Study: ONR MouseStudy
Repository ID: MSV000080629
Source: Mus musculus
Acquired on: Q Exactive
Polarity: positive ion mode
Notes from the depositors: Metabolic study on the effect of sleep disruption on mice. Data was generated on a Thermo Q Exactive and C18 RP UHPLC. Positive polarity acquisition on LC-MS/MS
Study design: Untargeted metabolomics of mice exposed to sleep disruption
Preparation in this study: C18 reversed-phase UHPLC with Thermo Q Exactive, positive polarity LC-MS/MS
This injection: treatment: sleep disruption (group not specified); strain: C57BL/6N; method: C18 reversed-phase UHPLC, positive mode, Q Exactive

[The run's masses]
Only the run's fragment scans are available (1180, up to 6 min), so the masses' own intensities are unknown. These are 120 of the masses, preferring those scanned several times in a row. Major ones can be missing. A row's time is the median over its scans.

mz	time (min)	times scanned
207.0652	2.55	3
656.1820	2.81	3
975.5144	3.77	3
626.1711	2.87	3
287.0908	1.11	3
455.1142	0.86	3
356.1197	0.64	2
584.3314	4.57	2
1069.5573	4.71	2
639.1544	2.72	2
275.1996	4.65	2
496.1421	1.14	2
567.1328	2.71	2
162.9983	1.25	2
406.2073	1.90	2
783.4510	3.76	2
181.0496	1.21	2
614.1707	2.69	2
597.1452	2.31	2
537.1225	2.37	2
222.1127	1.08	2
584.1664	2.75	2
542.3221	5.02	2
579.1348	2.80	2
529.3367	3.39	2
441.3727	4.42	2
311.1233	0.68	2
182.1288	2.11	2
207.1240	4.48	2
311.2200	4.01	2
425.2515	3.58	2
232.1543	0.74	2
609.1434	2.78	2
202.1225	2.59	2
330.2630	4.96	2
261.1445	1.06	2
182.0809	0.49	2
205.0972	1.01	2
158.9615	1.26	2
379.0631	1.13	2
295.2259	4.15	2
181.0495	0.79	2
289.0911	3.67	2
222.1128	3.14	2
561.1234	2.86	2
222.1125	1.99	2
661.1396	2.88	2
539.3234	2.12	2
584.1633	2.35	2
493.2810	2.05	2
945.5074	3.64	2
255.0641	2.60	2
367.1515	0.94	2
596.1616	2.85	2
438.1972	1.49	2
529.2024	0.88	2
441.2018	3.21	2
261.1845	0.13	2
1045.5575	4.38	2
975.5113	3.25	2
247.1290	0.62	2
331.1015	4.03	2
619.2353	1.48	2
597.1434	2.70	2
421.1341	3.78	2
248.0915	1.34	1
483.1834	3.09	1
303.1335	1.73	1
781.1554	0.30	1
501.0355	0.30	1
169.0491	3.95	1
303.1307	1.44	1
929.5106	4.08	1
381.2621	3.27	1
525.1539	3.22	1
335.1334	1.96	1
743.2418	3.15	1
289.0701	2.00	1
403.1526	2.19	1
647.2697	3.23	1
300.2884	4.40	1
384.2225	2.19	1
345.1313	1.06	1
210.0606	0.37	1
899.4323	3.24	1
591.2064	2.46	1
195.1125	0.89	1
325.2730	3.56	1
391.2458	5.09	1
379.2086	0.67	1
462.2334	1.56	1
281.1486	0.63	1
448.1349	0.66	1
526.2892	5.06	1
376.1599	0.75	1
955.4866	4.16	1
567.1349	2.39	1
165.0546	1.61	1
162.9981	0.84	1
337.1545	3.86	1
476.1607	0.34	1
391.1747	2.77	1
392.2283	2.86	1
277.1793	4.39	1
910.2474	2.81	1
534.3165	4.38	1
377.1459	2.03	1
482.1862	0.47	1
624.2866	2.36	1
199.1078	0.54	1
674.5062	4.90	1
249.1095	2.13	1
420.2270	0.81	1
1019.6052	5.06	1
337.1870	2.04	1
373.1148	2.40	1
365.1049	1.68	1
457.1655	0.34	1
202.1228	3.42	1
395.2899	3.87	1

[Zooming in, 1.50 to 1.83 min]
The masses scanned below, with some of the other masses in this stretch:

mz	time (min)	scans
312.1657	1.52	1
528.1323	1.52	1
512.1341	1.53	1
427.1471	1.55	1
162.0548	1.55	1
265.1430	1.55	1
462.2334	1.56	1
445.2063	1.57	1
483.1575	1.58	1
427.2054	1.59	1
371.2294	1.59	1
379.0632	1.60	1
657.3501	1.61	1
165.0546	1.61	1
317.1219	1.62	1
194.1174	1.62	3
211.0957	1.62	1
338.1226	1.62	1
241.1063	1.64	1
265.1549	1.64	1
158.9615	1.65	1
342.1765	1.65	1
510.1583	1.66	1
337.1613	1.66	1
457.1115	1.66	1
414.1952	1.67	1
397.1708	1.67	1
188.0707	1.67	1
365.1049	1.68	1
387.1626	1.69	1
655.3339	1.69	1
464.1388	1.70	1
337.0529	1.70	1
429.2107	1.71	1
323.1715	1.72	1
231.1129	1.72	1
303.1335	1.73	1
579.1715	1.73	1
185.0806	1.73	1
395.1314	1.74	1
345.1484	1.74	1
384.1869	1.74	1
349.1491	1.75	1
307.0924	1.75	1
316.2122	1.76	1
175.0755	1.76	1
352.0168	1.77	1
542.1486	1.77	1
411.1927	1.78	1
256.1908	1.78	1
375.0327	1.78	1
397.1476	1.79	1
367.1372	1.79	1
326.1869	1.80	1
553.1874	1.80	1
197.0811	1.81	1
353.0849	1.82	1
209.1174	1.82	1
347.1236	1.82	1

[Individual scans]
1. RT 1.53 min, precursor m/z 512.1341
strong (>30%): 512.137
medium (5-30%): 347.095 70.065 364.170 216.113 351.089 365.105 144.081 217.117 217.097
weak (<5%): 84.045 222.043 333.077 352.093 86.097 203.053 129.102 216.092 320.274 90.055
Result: Small ions: 144.081 C10H10N+, 129.102 C6H13N2O+, 90.055 C3H8NO2+, 86.097 C5H12N+, 84.045 C4H6NO+, 70.065 C4H8N+. No formula scored well. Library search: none.

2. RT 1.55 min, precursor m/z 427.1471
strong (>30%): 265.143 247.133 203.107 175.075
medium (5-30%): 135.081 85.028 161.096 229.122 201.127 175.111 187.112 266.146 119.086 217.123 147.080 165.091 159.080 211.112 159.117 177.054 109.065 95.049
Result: Small ions: 159.117 C12H15+, 135.081 C9H11O+, 119.086 C9H11+, 109.065 C7H9O+, 95.049 C6H7O+, 85.028 C4H5O2+. Formula candidates: C20H24N2NaO7+, score 0.09. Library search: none.

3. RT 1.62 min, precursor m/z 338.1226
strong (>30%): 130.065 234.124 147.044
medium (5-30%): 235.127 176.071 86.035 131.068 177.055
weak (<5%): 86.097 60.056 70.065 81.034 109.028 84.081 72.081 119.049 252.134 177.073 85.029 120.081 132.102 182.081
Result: Likely formula C16H19NO7 ([M+H]+, ion C16H20NO7+). A better scan would help confirm this. (p = 0.73).
Peak formulas, by exact mass: 234.124 = C14H18O3+• | 177.055 = C10H9O3+ loss of C6H11NO4 | 176.071 = C10H10NO2+ loss of C6H10O5 | 147.044 = C9H7O2+ loss of C7H13NO5 | 130.065 = C9H8N+
Chance of each structure for C16H19NO7 [M+H]+: 1-DL-(Indole-3-acetyl)-myo-inositol, O=C(Cc1c[nH]c2ccccc12)OC1C(O)C(O)C(O)C(O)C1O, p=0.20 | Iaa-glucose, O=C(Cc1c[nH]c2ccccc12)OC1OC(CO)C(O)C(O)C1O, p=0.08 | not listed, p=0.72

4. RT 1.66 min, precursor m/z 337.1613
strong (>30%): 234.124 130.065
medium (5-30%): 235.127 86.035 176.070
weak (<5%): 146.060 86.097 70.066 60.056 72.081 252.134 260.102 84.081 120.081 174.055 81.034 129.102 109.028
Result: Best ion formula, uncertain: C16H26NaO6+. This spectrum alone may not be enough to confirm it.

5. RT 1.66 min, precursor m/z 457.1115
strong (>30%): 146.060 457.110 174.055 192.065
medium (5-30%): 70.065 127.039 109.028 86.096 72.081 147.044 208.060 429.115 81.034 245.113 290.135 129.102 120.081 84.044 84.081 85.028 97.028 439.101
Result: [M+H]+ of C17H21N4O9P; a weak lead is flavin mononucleotide, Cc1cc2nc3c(O)nc(=O)nc-3n(CC(O)C(O)C(O)COP(=O)(O)O)c2cc1C or something close to it. A better scan would help confirm this. (p = 0.60).
Peak formulas, by exact mass: 457.110 = C17H22N4O9P+ (precursor) | 439.101 = C17H20N4O8P+ loss of H2O | 429.115 = C16H22N4O8P+ loss of CO | 245.113 = C10H17N2O5+ | 208.060 = C10H10NO4+ | 192.065 = C10H10NO3+ | 174.055 = C10H8NO2+ | 146.060 = C9H8NO+ | 129.102 = C6H13N2O+ | 127.039 = C6H7O3+ | 120.081 = C8H10N+ | 109.028 = C6H5O2+ | 97.028 = C5H5O2+ | 86.096 = C5H12N+ | 85.028 = C4H5O2+ | 84.081 = C5H10N+ | 84.044 = C4H6NO+ | 81.034 = C5H5O+ | 72.081 = C4H10N+ | 70.065 = C4H8N+
Chance of each structure for C17H21N4O9P [M+H]+: flavin mononucleotide, Cc1cc2nc3c(O)nc(=O)nc-3n(CC(O)C(O)C(O)COP(=O)(O)O)c2cc1C, p=0.30 | Cc1cc2nc3c(=O)[nH]c(=O)nc-3n(CC(O)C(OP(=O)(O)O)C(O)CO)c2cc1C, p=0.06 | Cc1ccc2c(nc3c(=O)[nH]c(=O)nc-3n2CC(O)C(O)C(O)COP(=O)(O)O)c1C, p=0.03 | Cc1cc2nc3c(=O)[nH]c(=O)nc-3n(CC(O)C(O)C(CO)OP(=O)(O)O)c2cc1C, p=0.03 | not listed, p=0.58

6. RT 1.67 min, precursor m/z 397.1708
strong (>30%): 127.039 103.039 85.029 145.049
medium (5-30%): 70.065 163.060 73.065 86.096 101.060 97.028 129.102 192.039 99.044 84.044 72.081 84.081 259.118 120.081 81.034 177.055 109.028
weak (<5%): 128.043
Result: Mass differences fit C12H20O10 to 73.065. Small ions: 127.039 C6H7O3+, 120.081 C8H10N+, 109.028 C6H5O2+, 103.039 C4H7O3+, 101.060 C5H9O2+, 97.028 C5H5O2+, 86.096 C5H12N+, 85.029 C4H5O2+, 84.081 C5H10N+, 84.044 C4H6NO+, 81.034 C5H5O+, 73.065 C4H9O+, 72.081 C4H10N+, 70.065 C4H8N+. Formula candidates: C17H25N4O7+, score 0.20. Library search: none.

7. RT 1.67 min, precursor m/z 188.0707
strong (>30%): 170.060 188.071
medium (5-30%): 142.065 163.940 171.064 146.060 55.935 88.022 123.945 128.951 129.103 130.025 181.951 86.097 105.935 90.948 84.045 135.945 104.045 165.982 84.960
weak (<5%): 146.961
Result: Composition C11H10NO2+; not identified further. Possibly formed in the source. (p = 1.00).
Peak formulas, by exact mass: 188.071 = C11H10NO2+ (precursor) | 170.060 = C11H8NO+ loss of H2O | 146.060 = C9H8NO+ loss of C2H2O | 142.065 = C10H8N+ loss of CH2O2 | 84.045 = C4H6NO+ loss of C7H4O

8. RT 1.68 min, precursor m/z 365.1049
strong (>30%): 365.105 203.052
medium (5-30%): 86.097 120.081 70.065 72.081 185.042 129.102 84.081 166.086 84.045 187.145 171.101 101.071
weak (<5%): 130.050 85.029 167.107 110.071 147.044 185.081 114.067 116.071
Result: Mass differences fit C6H10O5 to 203.052, C6H12O6 to 185.042. Small ions: 130.050 C5H8NO3+, 120.081 C8H10N+, 116.071 C5H10NO2+, 101.071 C4H9N2O+, 86.097 C5H12N+, 85.029 C4H5O2+, 84.081 C5H10N+, 84.045 C4H6NO+, 72.081 C4H10N+, 70.065 C4H8N+. No formula scored well. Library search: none.

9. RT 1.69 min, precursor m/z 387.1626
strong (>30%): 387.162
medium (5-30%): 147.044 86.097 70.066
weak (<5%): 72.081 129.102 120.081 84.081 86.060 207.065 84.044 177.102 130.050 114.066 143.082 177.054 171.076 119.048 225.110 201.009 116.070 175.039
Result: Small ions: 171.076 C7H11N2O3+, 130.050 C5H8NO3+, 120.081 C8H10N+, 86.097 C5H12N+, 86.060 C4H8NO+, 84.081 C5H10N+, 84.044 C4H6NO+, 72.081 C4H10N+, 70.066 C4H8N+. Formula candidates: C14H23N6O7+, score 0.18. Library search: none.

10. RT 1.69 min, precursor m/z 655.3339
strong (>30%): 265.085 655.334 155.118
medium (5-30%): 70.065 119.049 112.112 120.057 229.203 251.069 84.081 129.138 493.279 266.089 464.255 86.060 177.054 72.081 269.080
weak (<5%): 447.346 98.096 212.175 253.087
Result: Likely formula C34H46N4O9 ([M+H]+, ion C34H47N4O9+). A better scan would help confirm this. (p = 0.83).
Peak formulas, by exact mass: 655.334 = C34H47N4O9+ (precursor) | 464.255 = C27H34N3O4+ loss of C7H13NO5 | 269.080 = C16H13O4+ | 265.085 = C17H13O3+ | 253.087 = C16H13O3+ | 229.203 = C11H25N4O+ | 212.175 = C11H22N3O+ | 177.054 = C10H9O3+ | 155.118 = C8H15N2O+ | 129.138 = C7H17N2+ | 120.057 = C8H8O+• | 119.049 = C8H7O+ | 112.112 = C7H14N+ | 98.096 = C6H12N+ | 86.060 = C4H8NO+ | 84.081 = C5H10N+ | 72.081 = C4H10N+ | 70.065 = C4H8N+

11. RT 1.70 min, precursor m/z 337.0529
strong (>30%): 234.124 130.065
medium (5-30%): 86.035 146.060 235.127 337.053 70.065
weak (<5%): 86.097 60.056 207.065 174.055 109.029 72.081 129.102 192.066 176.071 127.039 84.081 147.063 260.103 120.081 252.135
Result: Small ions: 130.065 C9H8N+, 70.065 C4H8N+. No formula scored well. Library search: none.

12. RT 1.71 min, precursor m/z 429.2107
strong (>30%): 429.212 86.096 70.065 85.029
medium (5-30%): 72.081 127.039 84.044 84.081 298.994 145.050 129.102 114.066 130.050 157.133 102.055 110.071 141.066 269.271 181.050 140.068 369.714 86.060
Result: Best ion formula, uncertain: C20H30N4NaO5+. This ion alone may not settle the call. (p = 0.73).
Peak formulas, by exact mass: 429.212 = C20H30N4NaO5+ (precursor) | 181.050 = C9H9O4+ | 157.133 = C8H17N2O+ | 141.066 = C6H9N2O2+ | 140.068 = C5H11NNaO2+ | 130.050 = C5H8NO3+ | 129.102 = C6H13N2O+ | 127.039 = C6H7O3+ | 114.066 = C4H8N3O+ | 110.071 = C5H8N3+ | 102.055 = C4H8NO2+ | 86.096 = C5H12N+ | 86.060 = C4H8NO+ | 85.029 = C4H5O2+ | 84.081 = C5H10N+ | 84.044 = C4H6NO+ | 72.081 = C4H10N+ | 70.065 = C4H8N+

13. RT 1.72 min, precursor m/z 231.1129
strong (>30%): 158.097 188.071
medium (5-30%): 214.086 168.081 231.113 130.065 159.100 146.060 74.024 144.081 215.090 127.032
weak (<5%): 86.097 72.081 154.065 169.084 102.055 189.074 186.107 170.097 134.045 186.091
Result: C13H14N2O2, seen as [M+H]+. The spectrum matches Tetrahydroharman-3-carboxylic acid, CC1NC(C(=O)O)Cc2c1[nH]c1ccccc21 (MSI level 2). Compound class: Alkaloids and derivatives > Harmala alkaloids.
Peak formulas, by exact mass: 231.113 = C13H15N2O2+ (precursor) | 214.086 = C13H12NO2+ loss of NH3 | 188.071 = C11H10NO2+ loss of C2H5N | 170.097 = C12H12N+ loss of CH3NO2 | 168.081 = C12H10N+ loss of CH5NO2 | 158.097 = C11H12N+ loss of C2H3NO2 | 154.065 = C11H8N+ loss of C2H7NO2 | 146.060 = C9H8NO+ loss of C4H7NO | 144.081 = C10H10N+ loss of C3H5NO2 | 130.065 = C9H8N+ indolylmethyl (quinolinium) | 102.055 = C4H8NO2+ loss of C9H7N | 74.024 = C2H4NO2+ loss of C11H11N

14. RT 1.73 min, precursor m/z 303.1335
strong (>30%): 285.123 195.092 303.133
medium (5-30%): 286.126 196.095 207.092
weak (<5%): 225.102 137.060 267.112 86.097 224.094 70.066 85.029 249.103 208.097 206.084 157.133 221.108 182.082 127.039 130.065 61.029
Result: [M+H]+ of C16H18N2O4; best candidate, uncertain: Aspergillspin B, OCC(O)C(O)CC(O)c1nccc2c1[nH]c1ccccc12. (p = 0.62). Likely class: Harmala alkaloids.
Peak formulas, by exact mass: 303.133 = C16H19N2O4+ (precursor) | 285.123 = C16H17N2O3+ loss of H2O | 267.112 = C16H15N2O2+ loss of 2 H2O | 225.102 = C14H13N2O+ loss of C2H6O3 | 207.092 = C14H11N2+ | 195.092 = C13H11N2+ loss of C3H8O4 | 137.060 = C8H9O2+ loss of C8H10N2O2
Chance of each structure for C16H18N2O4 [M+H]+: Aspergillspin B, OCC(O)C(O)CC(O)c1nccc2c1[nH]c1ccccc12, p=0.62 | not listed, p=0.38

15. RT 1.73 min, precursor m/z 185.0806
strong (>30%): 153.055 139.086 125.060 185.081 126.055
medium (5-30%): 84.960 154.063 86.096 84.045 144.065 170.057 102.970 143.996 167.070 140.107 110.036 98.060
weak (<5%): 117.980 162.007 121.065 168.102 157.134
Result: Mass differences fit CH4O to 153.055, C2H4O2 to 125.060. Small ions: 153.055 C8H9O3+, 144.065 C6H10NO3+, 126.055 C6H8NO2+, 125.060 C7H9O2+. No formula scored well. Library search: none.

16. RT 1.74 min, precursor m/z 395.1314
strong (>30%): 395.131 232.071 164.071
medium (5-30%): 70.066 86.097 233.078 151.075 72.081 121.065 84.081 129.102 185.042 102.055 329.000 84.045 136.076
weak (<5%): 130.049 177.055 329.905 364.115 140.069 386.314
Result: Mass differences fit C6H10O5 to 233.078. Small ions: 130.049 C5H8NO3+, 129.102 C6H13N2O+, 102.055 C4H8NO2+, 86.097 C5H12N+, 84.081 C5H10N+, 84.045 C4H6NO+, 72.081 C4H10N+, 70.066 C4H8N+. No formula scored well. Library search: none.

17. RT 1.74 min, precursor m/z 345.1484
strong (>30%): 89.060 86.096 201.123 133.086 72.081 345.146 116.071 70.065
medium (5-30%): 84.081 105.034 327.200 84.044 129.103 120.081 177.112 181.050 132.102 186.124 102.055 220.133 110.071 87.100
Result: Small ions: 129.103 C6H13N2O+, 120.081 C8H10N+, 116.071 C5H10NO2+, 102.055 C4H8NO2+, 89.060 C4H9O2+, 86.096 C5H12N+, 84.081 C5H10N+, 84.044 C4H6NO+, 72.081 C4H10N+, 70.065 C4H8N+. Formula candidates: C15H25N2O5S+, score 0.12. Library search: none.

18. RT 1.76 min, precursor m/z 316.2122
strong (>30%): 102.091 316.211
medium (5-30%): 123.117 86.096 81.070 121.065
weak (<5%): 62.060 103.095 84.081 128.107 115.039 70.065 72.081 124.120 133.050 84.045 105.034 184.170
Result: Likely formula C16H29NO5 ([M+H]+, ion C16H30NO5+). (p = 0.90). Likely class: Fatty Acyls.
Peak formulas, by exact mass: 316.211 = C16H30NO5+ (precursor) | 123.117 = C9H15+ loss of C7H15NO5 | 121.065 = C8H9O+ | 102.091 = C5H12NO+ | 86.096 = C5H12N+ | 84.081 = C5H10N+ | 81.070 = C6H9+ | 62.060 = C2H8NO+
Chance of each structure for C16H29NO5 [M+H]+: COC(=O)CCC(=O)OCCN1C(C)(C)CC(O)CC1(C)C, p=0.11 | CC1(C)CC(OC(=O)CCCC(=O)O)CC(C)(C)N1CCO (in silico), p=0.03 | COC(=O)CCC(=O)OC1CC(C)(C)N(CCO)C(C)(C)C1 (in silico), p=0.03 | not listed, p=0.83

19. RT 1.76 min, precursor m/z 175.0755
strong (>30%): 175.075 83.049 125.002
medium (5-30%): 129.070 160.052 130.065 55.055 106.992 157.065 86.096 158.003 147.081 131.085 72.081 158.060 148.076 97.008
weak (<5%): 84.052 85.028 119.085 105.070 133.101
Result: Mass differences fit H2O to 157.065, CO to 147.081, CO2 to 131.085, CH2O2 to 129.070. Small ions: 131.085 C10H11+, 130.065 C9H8N+, 129.070 C10H9+, 119.085 C9H11+, 105.070 C8H9+, 86.096 C5H12N+, 83.049 C5H7O+, 72.081 C4H10N+, 55.055 C4H7+. No formula scored well. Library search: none.

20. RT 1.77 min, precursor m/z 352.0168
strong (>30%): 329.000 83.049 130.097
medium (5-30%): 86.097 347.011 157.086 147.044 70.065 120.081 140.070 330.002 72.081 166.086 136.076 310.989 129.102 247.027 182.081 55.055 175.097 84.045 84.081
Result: Small ions: 136.076 C8H10NO+, 130.097 C5H12N3O+, 129.102 C6H13N2O+, 120.081 C8H10N+, 86.097 C5H12N+, 84.081 C5H10N+, 84.045 C4H6NO+, 83.049 C5H7O+, 72.081 C4H10N+, 70.065 C4H8N+, 55.055 C4H7+. No formula scored well. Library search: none.

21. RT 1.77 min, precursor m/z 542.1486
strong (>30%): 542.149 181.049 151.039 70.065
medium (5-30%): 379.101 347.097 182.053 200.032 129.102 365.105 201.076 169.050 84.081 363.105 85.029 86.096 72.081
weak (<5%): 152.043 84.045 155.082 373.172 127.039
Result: Best ion formula, uncertain: C21H29NNaO14+. This ion alone may not settle the call. (p = 0.58).
Peak formulas, by exact mass: 542.149 = C21H29NNaO14+ (precursor) | 365.105 = C12H22NaO11+ loss of C9H7NO3 | 363.105 = C16H20NaO8+ loss of C5H9NO6 | 201.076 = C9H13O5+ | 200.032 = C9H7NNaO3+ | 181.049 = C9H9O4+ | 169.050 = C8H9O4+ | 151.039 = C8H7O3+ | 86.096 = C5H12N+ | 85.029 = C4H5O2+ | 84.081 = C5H10N+ | 72.081 = C4H10N+ | 70.065 = C4H8N+

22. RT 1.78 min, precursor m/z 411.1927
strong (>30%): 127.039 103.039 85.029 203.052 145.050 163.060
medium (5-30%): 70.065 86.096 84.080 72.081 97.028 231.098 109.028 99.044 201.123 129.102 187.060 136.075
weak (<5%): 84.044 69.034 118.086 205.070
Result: Small ions: 103.039 C4H7O3+, 86.096 C5H12N+, 85.029 C4H5O2+, 84.080 C5H10N+, 72.081 C4H10N+, 70.065 C4H8N+. Formula candidates: C23H27N2O5+, score 0.11. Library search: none.

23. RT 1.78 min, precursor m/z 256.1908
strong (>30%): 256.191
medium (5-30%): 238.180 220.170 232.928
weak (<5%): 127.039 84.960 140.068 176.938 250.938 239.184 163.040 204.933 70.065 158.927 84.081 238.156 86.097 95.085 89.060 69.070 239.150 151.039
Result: Likely formula C14H25NO3 ([M+H]+, ion C14H26NO3+).

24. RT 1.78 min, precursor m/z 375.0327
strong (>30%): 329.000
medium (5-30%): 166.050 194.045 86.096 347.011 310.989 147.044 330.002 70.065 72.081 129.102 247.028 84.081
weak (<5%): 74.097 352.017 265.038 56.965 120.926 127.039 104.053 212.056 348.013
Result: Small ions: 129.102 C6H13N2O+, 86.096 C5H12N+, 84.081 C5H10N+, 72.081 C4H10N+, 70.065 C4H8N+. No formula scored well. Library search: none.

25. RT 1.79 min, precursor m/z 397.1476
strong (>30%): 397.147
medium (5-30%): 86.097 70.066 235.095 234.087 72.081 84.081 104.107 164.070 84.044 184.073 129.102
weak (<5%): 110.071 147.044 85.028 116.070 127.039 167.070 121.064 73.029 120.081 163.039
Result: Mass differences fit C6H10O5 to 235.095. Small ions: 129.102 C6H13N2O+, 120.081 C8H10N+, 116.070 C5H10NO2+, 110.071 C5H8N3+, 104.107 C5H14NO+, 86.097 C5H12N+, 85.028 C4H5O2+, 84.081 C5H10N+, 84.044 C4H6NO+, 73.029 C3H5O2+, 72.081 C4H10N+, 70.066 C4H8N+. No formula scored well. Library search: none.

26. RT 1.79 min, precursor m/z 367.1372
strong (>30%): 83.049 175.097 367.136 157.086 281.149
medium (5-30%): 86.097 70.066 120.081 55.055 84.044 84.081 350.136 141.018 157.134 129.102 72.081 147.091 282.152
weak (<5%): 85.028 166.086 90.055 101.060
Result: Small ions: 157.134 C8H17N2O+, 157.086 C8H13O3+, 147.091 C9H11N2+, 120.081 C8H10N+, 86.097 C5H12N+, 84.081 C5H10N+, 84.044 C4H6NO+, 83.049 C5H7O+, 72.081 C4H10N+, 70.066 C4H8N+, 55.055 C4H7+. No formula scored well. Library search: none.

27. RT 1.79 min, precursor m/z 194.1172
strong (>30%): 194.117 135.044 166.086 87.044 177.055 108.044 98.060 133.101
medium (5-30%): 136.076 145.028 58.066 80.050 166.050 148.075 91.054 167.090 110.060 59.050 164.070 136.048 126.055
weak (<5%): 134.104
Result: Composition C11H16NO2+; not identified further. (p = 1.00).
Peak formulas, by exact mass: 194.117 = C11H16NO2+ (precursor) | 166.086 = C9H12NO2+ loss of C2H4 | 164.070 = C9H10NO2+ loss of C2H6 | 148.075 = C9H10NO+ loss of C2H6O | 136.076 = C8H10NO+ loss of C3H6O | 135.044 = C8H7O2+ loss of C3H9N | 133.101 = C10H13+ loss of CH3NO2 | 126.055 = C6H8NO2+ loss of C5H8 | 110.060 = C6H8NO+ loss of C5H8O | 108.044 = C6H6NO+ loss of C5H10O | 98.060 = C5H8NO+ loss of C6H8O | 91.054 = C7H7+ loss of C4H9NO2 | 87.044 = C4H7O2+ loss of C7H9N | 80.050 = C5H6N+ loss of C6H10O2 | 59.050 = C3H7O+ loss of C8H9NO | 58.066 = C3H8N+ loss of C8H8O2
Chance of each structure for C11H15NO2 [M+H]+: 3,4-Methylenedioxy-N-methylamphetamine (MDMA), CNC(C)Cc1ccc2c(c1)OCO2, p=0.20 | 2-oxa-4-azatetracyclo[6.3.1.16,10.01,5]tridecan-3-one, O=C1NC2C3CC4CC(C3)CC2(C4)O1, p=0.03 | not listed, p=0.77

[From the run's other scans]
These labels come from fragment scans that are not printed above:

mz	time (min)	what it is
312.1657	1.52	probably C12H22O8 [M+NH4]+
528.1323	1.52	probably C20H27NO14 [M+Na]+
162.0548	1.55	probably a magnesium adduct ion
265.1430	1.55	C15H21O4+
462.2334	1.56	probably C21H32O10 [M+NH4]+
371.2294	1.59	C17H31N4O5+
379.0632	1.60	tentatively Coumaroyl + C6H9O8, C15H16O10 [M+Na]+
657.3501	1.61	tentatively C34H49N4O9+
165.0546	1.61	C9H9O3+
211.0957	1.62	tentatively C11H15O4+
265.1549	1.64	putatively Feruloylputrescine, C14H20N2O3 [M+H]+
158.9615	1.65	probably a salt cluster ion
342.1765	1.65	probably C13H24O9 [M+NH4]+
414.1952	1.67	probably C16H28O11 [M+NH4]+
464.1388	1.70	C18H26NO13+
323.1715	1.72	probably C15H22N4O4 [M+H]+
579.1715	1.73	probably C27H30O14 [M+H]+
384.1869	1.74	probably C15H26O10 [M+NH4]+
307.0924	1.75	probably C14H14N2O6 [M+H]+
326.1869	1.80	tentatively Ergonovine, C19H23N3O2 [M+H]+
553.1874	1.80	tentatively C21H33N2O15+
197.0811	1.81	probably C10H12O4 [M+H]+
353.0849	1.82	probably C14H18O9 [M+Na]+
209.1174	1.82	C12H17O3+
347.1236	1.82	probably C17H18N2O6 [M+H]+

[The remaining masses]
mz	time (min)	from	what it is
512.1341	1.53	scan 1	unknown
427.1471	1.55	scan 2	unknown
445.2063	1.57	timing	probably [M+H]+ of the molecule that gives 462.2334 (C21H32O10)
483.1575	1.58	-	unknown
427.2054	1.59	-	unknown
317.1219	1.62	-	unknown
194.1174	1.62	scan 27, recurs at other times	C11H16NO2+ (perhaps background, or a peak's tail)
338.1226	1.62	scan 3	probably C16H19NO7 [M+H]+
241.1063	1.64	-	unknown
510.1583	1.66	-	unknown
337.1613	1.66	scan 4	tentatively C16H26NaO6+
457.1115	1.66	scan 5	tentatively flavin mononucleotide or an isomer, C17H21N4O9P [M+H]+
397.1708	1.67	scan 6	unknown
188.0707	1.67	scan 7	C11H10NO2+
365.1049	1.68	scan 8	unknown
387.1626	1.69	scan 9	unknown
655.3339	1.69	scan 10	probably C34H46N4O9 [M+H]+
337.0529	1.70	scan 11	unknown
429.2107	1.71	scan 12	tentatively C20H30N4NaO5+
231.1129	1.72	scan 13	putatively Tetrahydroharman-3-carboxylic acid, C13H14N2O2 [M+H]+
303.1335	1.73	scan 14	tentatively Aspergillspin B, C16H18N2O4 [M+H]+
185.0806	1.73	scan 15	unknown
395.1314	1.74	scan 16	unknown
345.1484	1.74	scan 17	unknown
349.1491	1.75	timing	probably [M+H-H2O]+ of the molecule that gives 384.1869 (C15H26O10)
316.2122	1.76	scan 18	probably C16H29NO5 [M+H]+
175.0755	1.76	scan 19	unknown
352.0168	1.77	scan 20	unknown
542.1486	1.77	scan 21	tentatively C21H29NNaO14+
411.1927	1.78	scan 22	unknown
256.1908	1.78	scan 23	probably C14H25NO3 [M+H]+
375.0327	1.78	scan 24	unknown
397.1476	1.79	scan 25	unknown
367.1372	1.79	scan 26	unknown

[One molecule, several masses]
- At 1.56 min, 2 masses probably come from one molecule, C21H32O10: 462.2334 [M+NH4]+ and 445.2063 [M+H]+.
- At 1.74 min, 2 masses probably come from one molecule, C15H26O10: 384.1869 [M+NH4]+ and 349.1491 [M+H-H2O]+.